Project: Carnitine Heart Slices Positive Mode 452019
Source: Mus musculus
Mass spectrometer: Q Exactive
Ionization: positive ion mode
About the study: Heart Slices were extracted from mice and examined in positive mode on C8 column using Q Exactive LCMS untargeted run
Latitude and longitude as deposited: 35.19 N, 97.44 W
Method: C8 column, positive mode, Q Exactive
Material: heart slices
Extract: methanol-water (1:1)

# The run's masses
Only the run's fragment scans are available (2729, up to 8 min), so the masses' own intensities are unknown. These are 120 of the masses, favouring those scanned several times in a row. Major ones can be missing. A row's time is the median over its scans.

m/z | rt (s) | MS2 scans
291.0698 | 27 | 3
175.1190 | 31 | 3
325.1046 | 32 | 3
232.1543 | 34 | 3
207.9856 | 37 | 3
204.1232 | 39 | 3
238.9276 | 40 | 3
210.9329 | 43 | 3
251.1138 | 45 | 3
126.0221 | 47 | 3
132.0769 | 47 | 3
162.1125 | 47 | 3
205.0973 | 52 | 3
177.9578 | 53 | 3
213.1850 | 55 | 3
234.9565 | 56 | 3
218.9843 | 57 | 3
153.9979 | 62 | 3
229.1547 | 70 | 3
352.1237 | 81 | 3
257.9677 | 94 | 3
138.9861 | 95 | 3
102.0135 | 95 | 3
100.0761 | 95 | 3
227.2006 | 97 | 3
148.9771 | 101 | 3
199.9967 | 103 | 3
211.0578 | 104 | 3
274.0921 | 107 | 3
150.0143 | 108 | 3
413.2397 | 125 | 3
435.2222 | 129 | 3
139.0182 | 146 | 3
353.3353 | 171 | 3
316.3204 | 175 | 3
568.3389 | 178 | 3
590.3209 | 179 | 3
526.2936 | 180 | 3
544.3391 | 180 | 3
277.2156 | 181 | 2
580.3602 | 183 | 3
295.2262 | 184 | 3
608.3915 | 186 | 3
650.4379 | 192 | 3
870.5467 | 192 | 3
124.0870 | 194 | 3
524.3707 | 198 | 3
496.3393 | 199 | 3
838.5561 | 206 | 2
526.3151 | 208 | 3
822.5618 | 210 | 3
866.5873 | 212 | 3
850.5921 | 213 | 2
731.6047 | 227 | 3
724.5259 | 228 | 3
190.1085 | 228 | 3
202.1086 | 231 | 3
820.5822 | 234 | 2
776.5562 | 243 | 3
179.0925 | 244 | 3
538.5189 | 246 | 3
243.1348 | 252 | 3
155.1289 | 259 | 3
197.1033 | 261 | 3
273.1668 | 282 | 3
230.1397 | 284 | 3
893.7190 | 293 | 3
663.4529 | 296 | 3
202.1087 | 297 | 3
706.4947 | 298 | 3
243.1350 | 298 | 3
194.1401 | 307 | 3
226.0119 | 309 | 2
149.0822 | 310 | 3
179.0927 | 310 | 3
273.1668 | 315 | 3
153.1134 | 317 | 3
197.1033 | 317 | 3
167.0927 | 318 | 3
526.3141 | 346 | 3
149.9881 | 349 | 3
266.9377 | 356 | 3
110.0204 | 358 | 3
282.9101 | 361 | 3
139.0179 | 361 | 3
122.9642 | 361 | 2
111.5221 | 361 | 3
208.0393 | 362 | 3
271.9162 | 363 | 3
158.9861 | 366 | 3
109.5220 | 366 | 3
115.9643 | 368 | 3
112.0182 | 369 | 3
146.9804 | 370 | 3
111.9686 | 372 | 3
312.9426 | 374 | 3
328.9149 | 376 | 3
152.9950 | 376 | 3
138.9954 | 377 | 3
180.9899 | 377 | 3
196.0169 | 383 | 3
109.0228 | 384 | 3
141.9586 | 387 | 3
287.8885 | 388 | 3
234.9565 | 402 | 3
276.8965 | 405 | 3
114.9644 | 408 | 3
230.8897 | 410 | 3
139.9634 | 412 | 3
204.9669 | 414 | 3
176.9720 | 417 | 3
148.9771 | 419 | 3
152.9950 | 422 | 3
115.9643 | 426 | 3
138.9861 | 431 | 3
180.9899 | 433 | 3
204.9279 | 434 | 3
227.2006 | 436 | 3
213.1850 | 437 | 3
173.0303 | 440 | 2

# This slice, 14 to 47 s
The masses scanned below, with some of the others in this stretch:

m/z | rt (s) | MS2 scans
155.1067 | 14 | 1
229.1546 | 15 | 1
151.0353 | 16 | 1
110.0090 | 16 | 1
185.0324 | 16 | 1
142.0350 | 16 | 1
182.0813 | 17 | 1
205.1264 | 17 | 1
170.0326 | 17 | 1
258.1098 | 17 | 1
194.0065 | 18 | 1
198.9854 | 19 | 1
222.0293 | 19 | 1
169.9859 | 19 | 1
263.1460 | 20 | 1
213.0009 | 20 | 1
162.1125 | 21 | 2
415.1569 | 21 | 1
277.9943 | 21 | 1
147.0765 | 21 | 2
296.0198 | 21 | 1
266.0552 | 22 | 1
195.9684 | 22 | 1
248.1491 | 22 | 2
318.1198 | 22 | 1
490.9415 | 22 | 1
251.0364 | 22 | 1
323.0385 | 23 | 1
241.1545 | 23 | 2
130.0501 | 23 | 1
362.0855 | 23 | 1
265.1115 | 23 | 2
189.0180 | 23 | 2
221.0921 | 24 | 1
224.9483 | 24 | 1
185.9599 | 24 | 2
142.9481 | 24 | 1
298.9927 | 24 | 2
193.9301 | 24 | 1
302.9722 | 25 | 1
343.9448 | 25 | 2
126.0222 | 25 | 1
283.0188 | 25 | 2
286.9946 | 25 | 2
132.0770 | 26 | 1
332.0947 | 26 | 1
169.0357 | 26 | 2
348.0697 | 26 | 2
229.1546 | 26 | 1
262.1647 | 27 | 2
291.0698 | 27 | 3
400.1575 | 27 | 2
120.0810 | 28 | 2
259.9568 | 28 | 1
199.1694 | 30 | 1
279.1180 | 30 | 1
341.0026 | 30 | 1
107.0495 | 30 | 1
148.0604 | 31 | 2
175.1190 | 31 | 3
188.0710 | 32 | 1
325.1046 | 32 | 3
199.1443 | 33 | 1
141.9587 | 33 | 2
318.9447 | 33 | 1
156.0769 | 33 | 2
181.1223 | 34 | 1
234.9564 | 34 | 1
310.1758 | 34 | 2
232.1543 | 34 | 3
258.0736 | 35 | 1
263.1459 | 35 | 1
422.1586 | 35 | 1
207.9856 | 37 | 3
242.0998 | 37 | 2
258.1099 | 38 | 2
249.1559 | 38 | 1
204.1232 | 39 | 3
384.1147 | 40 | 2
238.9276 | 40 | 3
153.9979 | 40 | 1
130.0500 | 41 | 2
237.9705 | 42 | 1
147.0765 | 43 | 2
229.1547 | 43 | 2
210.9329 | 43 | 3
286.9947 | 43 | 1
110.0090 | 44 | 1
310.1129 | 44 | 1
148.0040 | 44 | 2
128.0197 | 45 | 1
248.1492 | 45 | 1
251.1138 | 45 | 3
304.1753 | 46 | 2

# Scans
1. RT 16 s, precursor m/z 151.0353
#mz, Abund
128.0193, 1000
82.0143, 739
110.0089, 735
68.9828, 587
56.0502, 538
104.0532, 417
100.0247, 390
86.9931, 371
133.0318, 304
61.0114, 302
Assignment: No confident formula. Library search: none.

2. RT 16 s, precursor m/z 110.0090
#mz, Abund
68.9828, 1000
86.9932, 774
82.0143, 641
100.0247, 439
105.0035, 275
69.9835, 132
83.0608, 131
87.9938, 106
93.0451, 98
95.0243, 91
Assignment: Probably not a sample metabolite as such: magnesium adduct ion, MgC3H4NO2+.

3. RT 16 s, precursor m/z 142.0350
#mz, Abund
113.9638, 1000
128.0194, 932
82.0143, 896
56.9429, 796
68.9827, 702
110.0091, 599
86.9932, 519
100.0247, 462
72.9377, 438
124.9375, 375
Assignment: Likely inorganic or metal-containing ion. This scan alone may not settle the call.

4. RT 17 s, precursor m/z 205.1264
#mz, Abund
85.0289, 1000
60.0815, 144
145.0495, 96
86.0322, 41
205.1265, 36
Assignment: Composition C9H18NO4+; not identified further. Class: Carboxylic acids and derivatives. What was isolated is the M+1 isotope of that ion.

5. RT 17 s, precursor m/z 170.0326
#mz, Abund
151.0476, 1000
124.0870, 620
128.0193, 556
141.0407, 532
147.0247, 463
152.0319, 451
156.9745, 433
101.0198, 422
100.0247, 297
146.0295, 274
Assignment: No confident formula. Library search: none.

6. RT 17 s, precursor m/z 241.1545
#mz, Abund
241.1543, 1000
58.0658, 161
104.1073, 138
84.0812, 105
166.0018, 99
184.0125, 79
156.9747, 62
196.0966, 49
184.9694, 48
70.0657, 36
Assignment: Ion formula probably C12H21N2O3+. This scan alone may not settle the call.
Fragment ions: 58.0658 = C3H8N+; 70.0657 = C4H8N+; 84.0812 = C5H10N+; 104.1073 = C5H14NO+; 196.0966 = C10H14NO3+ (loss of C2H7N); 241.1543 = precursor

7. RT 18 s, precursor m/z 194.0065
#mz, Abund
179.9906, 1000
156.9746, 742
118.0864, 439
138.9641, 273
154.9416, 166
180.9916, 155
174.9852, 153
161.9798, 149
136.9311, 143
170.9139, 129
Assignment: Mass differences fit CH4O to 161.9798. No confident formula. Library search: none.

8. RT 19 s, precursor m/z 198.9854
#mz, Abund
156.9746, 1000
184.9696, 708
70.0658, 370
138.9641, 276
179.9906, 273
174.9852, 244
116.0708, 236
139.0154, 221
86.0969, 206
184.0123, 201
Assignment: Mass differences fit C2H2O to 156.9746, C2H4O2 to 138.9641. No confident formula. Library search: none.

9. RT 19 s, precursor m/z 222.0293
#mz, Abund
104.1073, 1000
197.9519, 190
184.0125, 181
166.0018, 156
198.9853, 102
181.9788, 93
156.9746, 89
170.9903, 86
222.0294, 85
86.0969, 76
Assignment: Likely Phosphocholine, C[N+](C)(C)CCOP(=O)([O-])O (C5H14NO4P, [M+K]+).
Chance of each structure for C5H14NO4P [M+K]+: 76% Phosphocholine, C[N+](C)(C)CCOP(=O)([O-])O; 24% other
Fragment ions: 86.0969 = C5H12N+; 104.1073 = C5H14NO+ choline; 222.0294 = precursor

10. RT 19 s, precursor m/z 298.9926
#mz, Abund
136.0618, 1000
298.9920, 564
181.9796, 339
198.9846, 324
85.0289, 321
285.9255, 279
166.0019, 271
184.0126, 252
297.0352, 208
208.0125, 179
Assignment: By mass alone: 85.0289 C4H5O2+. No confident formula. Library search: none.

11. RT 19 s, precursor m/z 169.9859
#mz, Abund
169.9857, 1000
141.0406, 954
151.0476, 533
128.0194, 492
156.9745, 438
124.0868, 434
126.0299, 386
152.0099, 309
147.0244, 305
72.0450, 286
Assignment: No confident formula. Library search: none.

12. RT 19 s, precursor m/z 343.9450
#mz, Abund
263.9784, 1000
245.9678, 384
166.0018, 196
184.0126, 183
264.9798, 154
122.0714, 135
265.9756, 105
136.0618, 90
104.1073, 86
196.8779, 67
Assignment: By mass alone: 122.0714 C6H8N3+, 104.1073 C5H14NO+. No confident formula. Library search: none.

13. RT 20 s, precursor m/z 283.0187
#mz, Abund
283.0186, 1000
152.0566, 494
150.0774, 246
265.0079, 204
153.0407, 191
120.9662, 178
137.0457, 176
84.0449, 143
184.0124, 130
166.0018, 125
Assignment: Mass differences fit C6H10O5 to 120.9662. No confident formula. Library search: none.

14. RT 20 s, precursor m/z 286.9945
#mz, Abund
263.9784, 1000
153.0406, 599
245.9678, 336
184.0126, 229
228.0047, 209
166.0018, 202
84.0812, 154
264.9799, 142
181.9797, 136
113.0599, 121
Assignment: By mass alone: 84.0812 C5H10N+. Possible markers: 84.0812 (lysine or pipecolate immonium). No confident formula. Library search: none.

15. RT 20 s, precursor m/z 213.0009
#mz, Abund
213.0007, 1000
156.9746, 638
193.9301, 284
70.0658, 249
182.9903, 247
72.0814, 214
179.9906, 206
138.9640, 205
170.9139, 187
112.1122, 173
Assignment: Mass differences fit CH2O to 182.9903. No confident formula. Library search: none.

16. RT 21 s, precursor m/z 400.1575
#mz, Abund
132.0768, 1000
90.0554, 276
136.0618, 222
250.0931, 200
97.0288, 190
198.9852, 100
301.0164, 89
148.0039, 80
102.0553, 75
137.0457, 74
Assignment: By mass alone: 102.0553 C4H8NO2+, 97.0288 C5H5O2+, 90.0554 C3H8NO2+. No confident formula. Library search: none.

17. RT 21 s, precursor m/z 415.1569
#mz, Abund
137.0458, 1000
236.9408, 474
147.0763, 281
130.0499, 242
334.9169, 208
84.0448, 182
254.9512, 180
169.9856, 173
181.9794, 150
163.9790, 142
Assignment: By mass alone: 147.0763 C5H11N2O3+, 130.0499 C5H8NO3+, 84.0448 C4H6NO+. Possible markers: 84.0448 (glutamate or glutamine fragment). No confident formula. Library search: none.

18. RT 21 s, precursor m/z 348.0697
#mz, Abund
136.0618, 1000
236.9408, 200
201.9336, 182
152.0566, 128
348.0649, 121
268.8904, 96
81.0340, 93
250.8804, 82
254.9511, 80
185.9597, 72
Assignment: [M+H]+ of C10H14N5O7P; probably 3'-AMP, Nc1ncnc2c1ncn2C1OC(CO)C(OP(=O)(O)O)C1O or a near isomer.
Fragment ions: 81.0340 = C5H5O+

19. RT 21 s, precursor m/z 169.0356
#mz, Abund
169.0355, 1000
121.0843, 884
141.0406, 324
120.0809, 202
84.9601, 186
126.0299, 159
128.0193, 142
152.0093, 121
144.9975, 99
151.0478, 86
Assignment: Composition C5H5N4O3+; not identified further.

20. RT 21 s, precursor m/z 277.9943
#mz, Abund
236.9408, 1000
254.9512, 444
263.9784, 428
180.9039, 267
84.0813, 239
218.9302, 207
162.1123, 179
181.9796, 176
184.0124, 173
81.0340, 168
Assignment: No confident formula. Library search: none.

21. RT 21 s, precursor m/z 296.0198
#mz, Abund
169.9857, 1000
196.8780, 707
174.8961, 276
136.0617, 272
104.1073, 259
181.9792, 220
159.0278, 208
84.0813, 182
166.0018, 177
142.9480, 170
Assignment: By mass alone: 84.0813 C5H10N+. Possible markers: 84.0813 (lysine or pipecolate immonium). No confident formula. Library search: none.

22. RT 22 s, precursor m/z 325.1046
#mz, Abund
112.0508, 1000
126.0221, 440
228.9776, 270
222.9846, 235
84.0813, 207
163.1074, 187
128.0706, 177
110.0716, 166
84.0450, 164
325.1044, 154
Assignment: By mass alone: 163.1074 C6H15N2O3+, 112.0508 C4H6N3O+, 110.0716 C5H8N3+, 84.0813 C5H10N+, 84.0450 C4H6NO+. Possible markers: 110.0716 (histidine immonium), 84.0813 (lysine or pipecolate immonium), 84.0450 (glutamate or glutamine fragment). No confident formula. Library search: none.

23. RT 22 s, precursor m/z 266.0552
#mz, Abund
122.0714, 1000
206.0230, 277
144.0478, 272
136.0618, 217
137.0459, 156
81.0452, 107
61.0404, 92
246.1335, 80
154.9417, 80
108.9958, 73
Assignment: By mass alone: 122.0714 C6H8N3+, 81.0452 C4H5N2+. No confident formula. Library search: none.

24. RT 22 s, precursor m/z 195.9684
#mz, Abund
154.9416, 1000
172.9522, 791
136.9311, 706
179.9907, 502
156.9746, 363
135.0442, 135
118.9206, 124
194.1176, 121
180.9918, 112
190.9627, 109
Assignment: No confident formula. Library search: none.

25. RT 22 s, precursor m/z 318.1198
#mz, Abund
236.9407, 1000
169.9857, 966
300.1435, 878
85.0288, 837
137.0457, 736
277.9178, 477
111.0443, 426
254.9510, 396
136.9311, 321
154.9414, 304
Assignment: By mass alone: 111.0443 C6H7O2+, 85.0288 C4H5O2+. No confident formula. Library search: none.

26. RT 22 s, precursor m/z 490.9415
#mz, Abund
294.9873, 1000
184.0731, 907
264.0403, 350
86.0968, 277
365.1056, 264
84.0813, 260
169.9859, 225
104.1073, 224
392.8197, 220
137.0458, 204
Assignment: By mass alone: 104.1073 C5H14NO+, 86.0968 C5H12N+, 84.0813 C5H10N+. Possible markers: 104.1073 (choline), 84.0813 (lysine or pipecolate immonium). No confident formula. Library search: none.

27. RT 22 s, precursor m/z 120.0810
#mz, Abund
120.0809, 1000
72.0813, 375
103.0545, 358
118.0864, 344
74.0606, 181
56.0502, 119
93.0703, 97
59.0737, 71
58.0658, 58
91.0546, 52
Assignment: Composition C8H10N+; not identified further.

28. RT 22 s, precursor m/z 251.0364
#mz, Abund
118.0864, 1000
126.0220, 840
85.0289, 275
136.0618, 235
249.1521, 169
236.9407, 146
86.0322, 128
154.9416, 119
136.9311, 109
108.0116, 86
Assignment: Ion formula probably C4H15N2O6S2+. Another ion of the same compound would help confirm this. Some main peaks are unassigned, so the spectrum may be mixed.

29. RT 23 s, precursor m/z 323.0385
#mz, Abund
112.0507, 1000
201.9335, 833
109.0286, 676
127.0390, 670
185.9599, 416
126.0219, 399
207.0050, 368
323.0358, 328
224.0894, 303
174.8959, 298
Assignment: By mass alone: 112.0507 C4H6N3O+, 109.0286 C6H5O2+. No confident formula. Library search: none.

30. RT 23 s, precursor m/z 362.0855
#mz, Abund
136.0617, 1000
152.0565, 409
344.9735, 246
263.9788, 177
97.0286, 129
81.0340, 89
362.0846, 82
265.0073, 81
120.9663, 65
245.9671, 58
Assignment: Likely formula C11H16N5O7P ([M+H]+, ion C11H17N5O7P+).
Fragment ions: 81.0340 = C5H5O+; 97.0286 = C5H5O2+; 362.0846 = precursor

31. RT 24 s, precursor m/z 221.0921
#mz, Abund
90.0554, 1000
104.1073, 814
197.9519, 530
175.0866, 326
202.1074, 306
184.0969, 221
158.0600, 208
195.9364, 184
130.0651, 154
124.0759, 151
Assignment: Tentatively Oxindolylalanine, NC(CC1C(=O)Nc2ccccc21)C(=O)O (C11H12N2O3, [M+H]+). This scan alone may not settle the call.
Chance of each structure for C11H12N2O3 [M+H]+: 51% Oxindolylalanine, NC(CC1C(=O)Nc2ccccc21)C(=O)O; 4% 2-(3-amino-2-oxo-3,4-dihydro-1H-quinolin-4-yl)acetic acid, NC1C(=O)Nc2ccccc2C1CC(=O)O; 4% 2-amino-3-(3-hydroxyindol-3-yl)propanoic acid, NC(CC1(O)C=Nc2ccccc21)C(=O)O; 4% O=C(O)C1CC2(O)c3ccccc3NC2N1; 37% other
Fragment ions: 90.0554 = C3H8NO2+; 124.0759 = C7H10NO+ (loss of C4H3NO2); 130.0651 = C9H8N+ (loss of C2H5NO3); 158.0600 = C10H8NO+ (loss of CH5NO2); 175.0866 = C10H11N2O+ (loss of CH2O2)

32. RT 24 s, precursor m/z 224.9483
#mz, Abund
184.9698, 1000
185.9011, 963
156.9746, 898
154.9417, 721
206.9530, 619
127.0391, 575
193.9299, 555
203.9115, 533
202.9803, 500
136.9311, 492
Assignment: Likely inorganic or metal-containing ion.

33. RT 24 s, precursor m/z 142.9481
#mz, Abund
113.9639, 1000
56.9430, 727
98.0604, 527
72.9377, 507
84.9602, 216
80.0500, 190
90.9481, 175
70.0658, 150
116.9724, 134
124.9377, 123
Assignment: Probably not a sample metabolite as such: iron adduct ion, FeC3H5NS+.

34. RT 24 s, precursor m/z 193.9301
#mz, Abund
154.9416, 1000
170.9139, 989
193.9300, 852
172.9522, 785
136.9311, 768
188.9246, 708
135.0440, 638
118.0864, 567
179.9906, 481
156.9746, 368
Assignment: Probably not a sample metabolite as such: iron adduct ion, FeC3H5NO3Cl+. This scan alone may not settle the call.

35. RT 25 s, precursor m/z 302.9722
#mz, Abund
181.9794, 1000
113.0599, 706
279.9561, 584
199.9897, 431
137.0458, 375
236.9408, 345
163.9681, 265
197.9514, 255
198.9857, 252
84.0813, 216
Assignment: By mass alone: 84.0813 C5H10N+. Possible markers: 84.0813 (lysine or pipecolate immonium). No confident formula. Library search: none.

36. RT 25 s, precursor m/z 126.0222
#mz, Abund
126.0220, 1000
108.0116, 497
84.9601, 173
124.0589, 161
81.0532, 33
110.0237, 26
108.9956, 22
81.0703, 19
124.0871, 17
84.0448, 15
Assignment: Taurine, NCCS(=O)(=O)O; C2H7NO3S, [M+H]+. No standard was run. Class: Organic sulfonic acids and derivatives.
Chance of each structure for C2H7NO3S [M+H]+: 91% Taurine, NCCS(=O)(=O)O; 9% other
Fragment ions: 108.0116 = C2H6NO2S+ (loss of H2O); 108.9956 = C2H5O3S+ (loss of NH3); 126.0220 = precursor

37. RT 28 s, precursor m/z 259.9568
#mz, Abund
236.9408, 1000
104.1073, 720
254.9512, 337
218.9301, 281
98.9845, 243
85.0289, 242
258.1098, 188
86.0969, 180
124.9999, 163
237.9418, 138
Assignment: No confident formula. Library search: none.

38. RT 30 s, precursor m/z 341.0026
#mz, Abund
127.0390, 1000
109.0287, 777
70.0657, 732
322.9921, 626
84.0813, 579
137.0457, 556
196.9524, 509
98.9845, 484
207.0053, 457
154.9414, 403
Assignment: By mass alone: 109.0287 C6H5O2+, 84.0813 C5H10N+, 70.0657 C4H8N+. Possible markers: 84.0813 (lysine or pipecolate immonium), 70.0657 (proline immonium). No confident formula. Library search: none.

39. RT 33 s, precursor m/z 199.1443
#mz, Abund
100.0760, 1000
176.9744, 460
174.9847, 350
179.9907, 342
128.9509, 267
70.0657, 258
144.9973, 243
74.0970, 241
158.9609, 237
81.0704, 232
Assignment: Ion formula probably C10H19N2O2+.
Fragment ions: 70.0657 = C4H8N+; 74.0970 = C4H12N+; 81.0704 = C6H9+; 100.0760 = C5H10NO+ (loss of C5H9NO)

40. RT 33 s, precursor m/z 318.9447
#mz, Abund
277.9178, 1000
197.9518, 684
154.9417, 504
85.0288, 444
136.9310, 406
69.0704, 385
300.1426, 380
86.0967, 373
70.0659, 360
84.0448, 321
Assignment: By mass alone: 86.0967 C5H12N+, 85.0288 C4H5O2+, 84.0448 C4H6NO+, 70.0659 C4H8N+, 69.0704 C5H9+. Possible markers: 86.0967 (leucine or isoleucine immonium), 84.0448 (glutamate or glutamine fragment), 70.0659 (proline immonium). No confident formula. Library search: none.

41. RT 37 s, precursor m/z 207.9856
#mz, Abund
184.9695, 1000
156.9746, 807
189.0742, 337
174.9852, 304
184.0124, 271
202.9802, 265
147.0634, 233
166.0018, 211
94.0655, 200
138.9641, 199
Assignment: Likely inorganic or metal-containing ion. This scan alone may not settle the call.

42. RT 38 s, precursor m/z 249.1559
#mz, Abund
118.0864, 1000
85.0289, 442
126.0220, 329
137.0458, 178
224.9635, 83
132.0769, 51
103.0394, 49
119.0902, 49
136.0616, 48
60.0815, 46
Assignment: By mass alone: 118.0864 C5H12NO2+, 85.0289 C4H5O2+. Possible markers: 85.0289 (the acylcarnitine marker). No confident formula. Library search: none.

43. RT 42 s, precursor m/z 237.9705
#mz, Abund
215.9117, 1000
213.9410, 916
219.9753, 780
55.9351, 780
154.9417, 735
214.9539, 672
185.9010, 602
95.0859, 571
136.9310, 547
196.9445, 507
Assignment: Likely inorganic or metal-containing ion. This scan alone may not settle the call.

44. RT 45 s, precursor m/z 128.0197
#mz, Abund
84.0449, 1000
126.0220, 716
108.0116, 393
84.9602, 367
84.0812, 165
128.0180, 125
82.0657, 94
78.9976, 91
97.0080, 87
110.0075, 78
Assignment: No confident formula. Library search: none.

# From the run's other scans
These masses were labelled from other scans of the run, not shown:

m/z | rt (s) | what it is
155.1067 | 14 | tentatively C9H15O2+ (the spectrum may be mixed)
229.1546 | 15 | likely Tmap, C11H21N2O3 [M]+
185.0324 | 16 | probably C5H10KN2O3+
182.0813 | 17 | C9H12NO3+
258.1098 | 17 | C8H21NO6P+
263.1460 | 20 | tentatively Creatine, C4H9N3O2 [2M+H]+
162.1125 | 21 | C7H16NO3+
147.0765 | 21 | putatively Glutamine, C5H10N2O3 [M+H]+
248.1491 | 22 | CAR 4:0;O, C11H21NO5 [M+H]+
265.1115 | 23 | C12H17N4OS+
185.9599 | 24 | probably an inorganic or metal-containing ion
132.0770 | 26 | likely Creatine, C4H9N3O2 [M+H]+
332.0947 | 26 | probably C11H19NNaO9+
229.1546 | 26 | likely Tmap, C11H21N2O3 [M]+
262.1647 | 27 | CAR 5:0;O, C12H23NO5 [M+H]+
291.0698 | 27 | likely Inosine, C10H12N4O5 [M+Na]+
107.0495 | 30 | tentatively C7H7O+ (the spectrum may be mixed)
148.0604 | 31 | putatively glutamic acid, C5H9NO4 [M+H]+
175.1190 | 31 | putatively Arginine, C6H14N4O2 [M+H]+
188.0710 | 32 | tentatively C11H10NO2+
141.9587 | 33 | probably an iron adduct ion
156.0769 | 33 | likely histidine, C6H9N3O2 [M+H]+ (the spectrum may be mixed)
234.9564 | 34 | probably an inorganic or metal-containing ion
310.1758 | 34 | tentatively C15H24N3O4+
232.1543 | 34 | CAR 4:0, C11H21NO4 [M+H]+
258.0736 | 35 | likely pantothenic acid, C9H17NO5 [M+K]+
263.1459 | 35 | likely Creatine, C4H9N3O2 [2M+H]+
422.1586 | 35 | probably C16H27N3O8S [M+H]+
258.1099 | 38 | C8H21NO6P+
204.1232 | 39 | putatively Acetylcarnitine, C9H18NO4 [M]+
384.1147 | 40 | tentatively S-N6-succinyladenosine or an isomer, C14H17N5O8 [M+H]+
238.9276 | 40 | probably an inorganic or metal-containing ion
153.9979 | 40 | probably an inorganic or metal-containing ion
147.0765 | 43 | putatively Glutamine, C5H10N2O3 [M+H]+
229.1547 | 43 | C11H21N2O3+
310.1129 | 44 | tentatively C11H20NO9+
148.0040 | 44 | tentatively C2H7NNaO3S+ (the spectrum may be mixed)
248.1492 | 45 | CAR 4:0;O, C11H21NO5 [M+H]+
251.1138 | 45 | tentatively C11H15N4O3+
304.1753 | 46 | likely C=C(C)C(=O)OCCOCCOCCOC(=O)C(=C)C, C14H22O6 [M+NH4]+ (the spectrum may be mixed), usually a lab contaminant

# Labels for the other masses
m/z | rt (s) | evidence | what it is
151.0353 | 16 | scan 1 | not assigned
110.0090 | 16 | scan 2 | probably a magnesium adduct ion
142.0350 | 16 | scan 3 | probably an inorganic or metal-containing ion
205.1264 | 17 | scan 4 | perhaps an isotope peak of C9H18NO4+
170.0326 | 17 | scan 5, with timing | probably [M+K]+ of the molecule that gives 263.1460 (tentatively Creatine)
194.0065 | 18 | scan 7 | not assigned
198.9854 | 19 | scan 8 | not assigned
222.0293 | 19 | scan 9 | likely Phosphocholine, C5H14NO4P [M+K]+
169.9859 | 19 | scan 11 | not assigned
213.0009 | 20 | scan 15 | not assigned
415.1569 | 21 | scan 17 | not assigned
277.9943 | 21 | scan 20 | not assigned
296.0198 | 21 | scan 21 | not assigned
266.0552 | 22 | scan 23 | not assigned
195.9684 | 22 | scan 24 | not assigned
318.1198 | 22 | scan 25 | not assigned
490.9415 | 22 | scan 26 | not assigned
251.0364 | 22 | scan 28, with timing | probably [2M+H]+ of the molecule that gives 126.0222 (Taurine)
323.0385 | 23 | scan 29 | not assigned
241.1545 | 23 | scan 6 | tentatively C12H21N2O3+
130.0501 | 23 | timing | probably [M+H-NH3]+ of the molecule that gives 147.0765 (putatively Glutamine)
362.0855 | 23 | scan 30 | probably C11H16N5O7P [M+H]+
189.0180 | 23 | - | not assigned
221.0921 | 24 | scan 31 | tentatively Oxindolylalanine, C11H12N2O3 [M+H]+
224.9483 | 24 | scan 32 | probably an inorganic or metal-containing ion
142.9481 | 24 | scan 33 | probably an iron adduct ion
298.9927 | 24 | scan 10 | not assigned
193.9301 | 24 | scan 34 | probably an iron adduct ion
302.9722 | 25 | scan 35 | not assigned
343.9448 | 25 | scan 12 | not assigned
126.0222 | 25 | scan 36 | Taurine, C2H7NO3S [M+H]+
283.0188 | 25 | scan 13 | not assigned
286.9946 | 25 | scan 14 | not assigned
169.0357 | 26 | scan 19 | probably C5H5N4O3+
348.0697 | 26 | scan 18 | likely 3'-AMP or an isomer, C10H14N5O7P [M+H]+
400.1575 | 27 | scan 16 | not assigned
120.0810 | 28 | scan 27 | probably C8H10N+
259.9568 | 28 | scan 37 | not assigned
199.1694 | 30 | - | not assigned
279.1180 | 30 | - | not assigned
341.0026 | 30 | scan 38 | not assigned
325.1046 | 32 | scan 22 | not assigned
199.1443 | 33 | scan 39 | tentatively C10H19N2O2+
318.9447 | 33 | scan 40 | not assigned
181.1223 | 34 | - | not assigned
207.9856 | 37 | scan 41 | probably an inorganic or metal-containing ion
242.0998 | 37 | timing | probably [M+Na]+ of the molecule that gives 258.0736 (likely pantothenic acid)
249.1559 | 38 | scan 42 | not assigned
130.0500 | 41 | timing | probably [M+H-NH3]+ of the molecule that gives 147.0765 (putatively Glutamine)
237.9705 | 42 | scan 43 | probably an inorganic or metal-containing ion
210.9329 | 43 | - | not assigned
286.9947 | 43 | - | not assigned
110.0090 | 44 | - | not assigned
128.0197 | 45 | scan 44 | not assigned

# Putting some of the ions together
- At 20 s, 2 masses probably come from one molecule, tentatively Creatine (C4H9N3O2): 263.1460 [2M+H]+ and 170.0326 [M+K]+.
- At 21 s, 2 masses probably come from one molecule, putatively Glutamine (C5H10N2O3): 147.0765 [M+H]+ and 130.0501 [M+H-NH3]+.
- At 25 s, 2 masses probably come from one molecule, Taurine (C2H7NO3S): 126.0222 [M+H]+ and 251.0364 [2M+H]+.
- At 35 s, 2 masses probably come from one molecule, likely pantothenic acid (C9H17NO5): 258.0736 [M+K]+ and 242.0998 [M+Na]+.
- At 43 s, 2 masses probably come from one molecule, putatively Glutamine (C5H10N2O3): 147.0765 [M+H]+ and 130.0500 [M+H-NH3]+.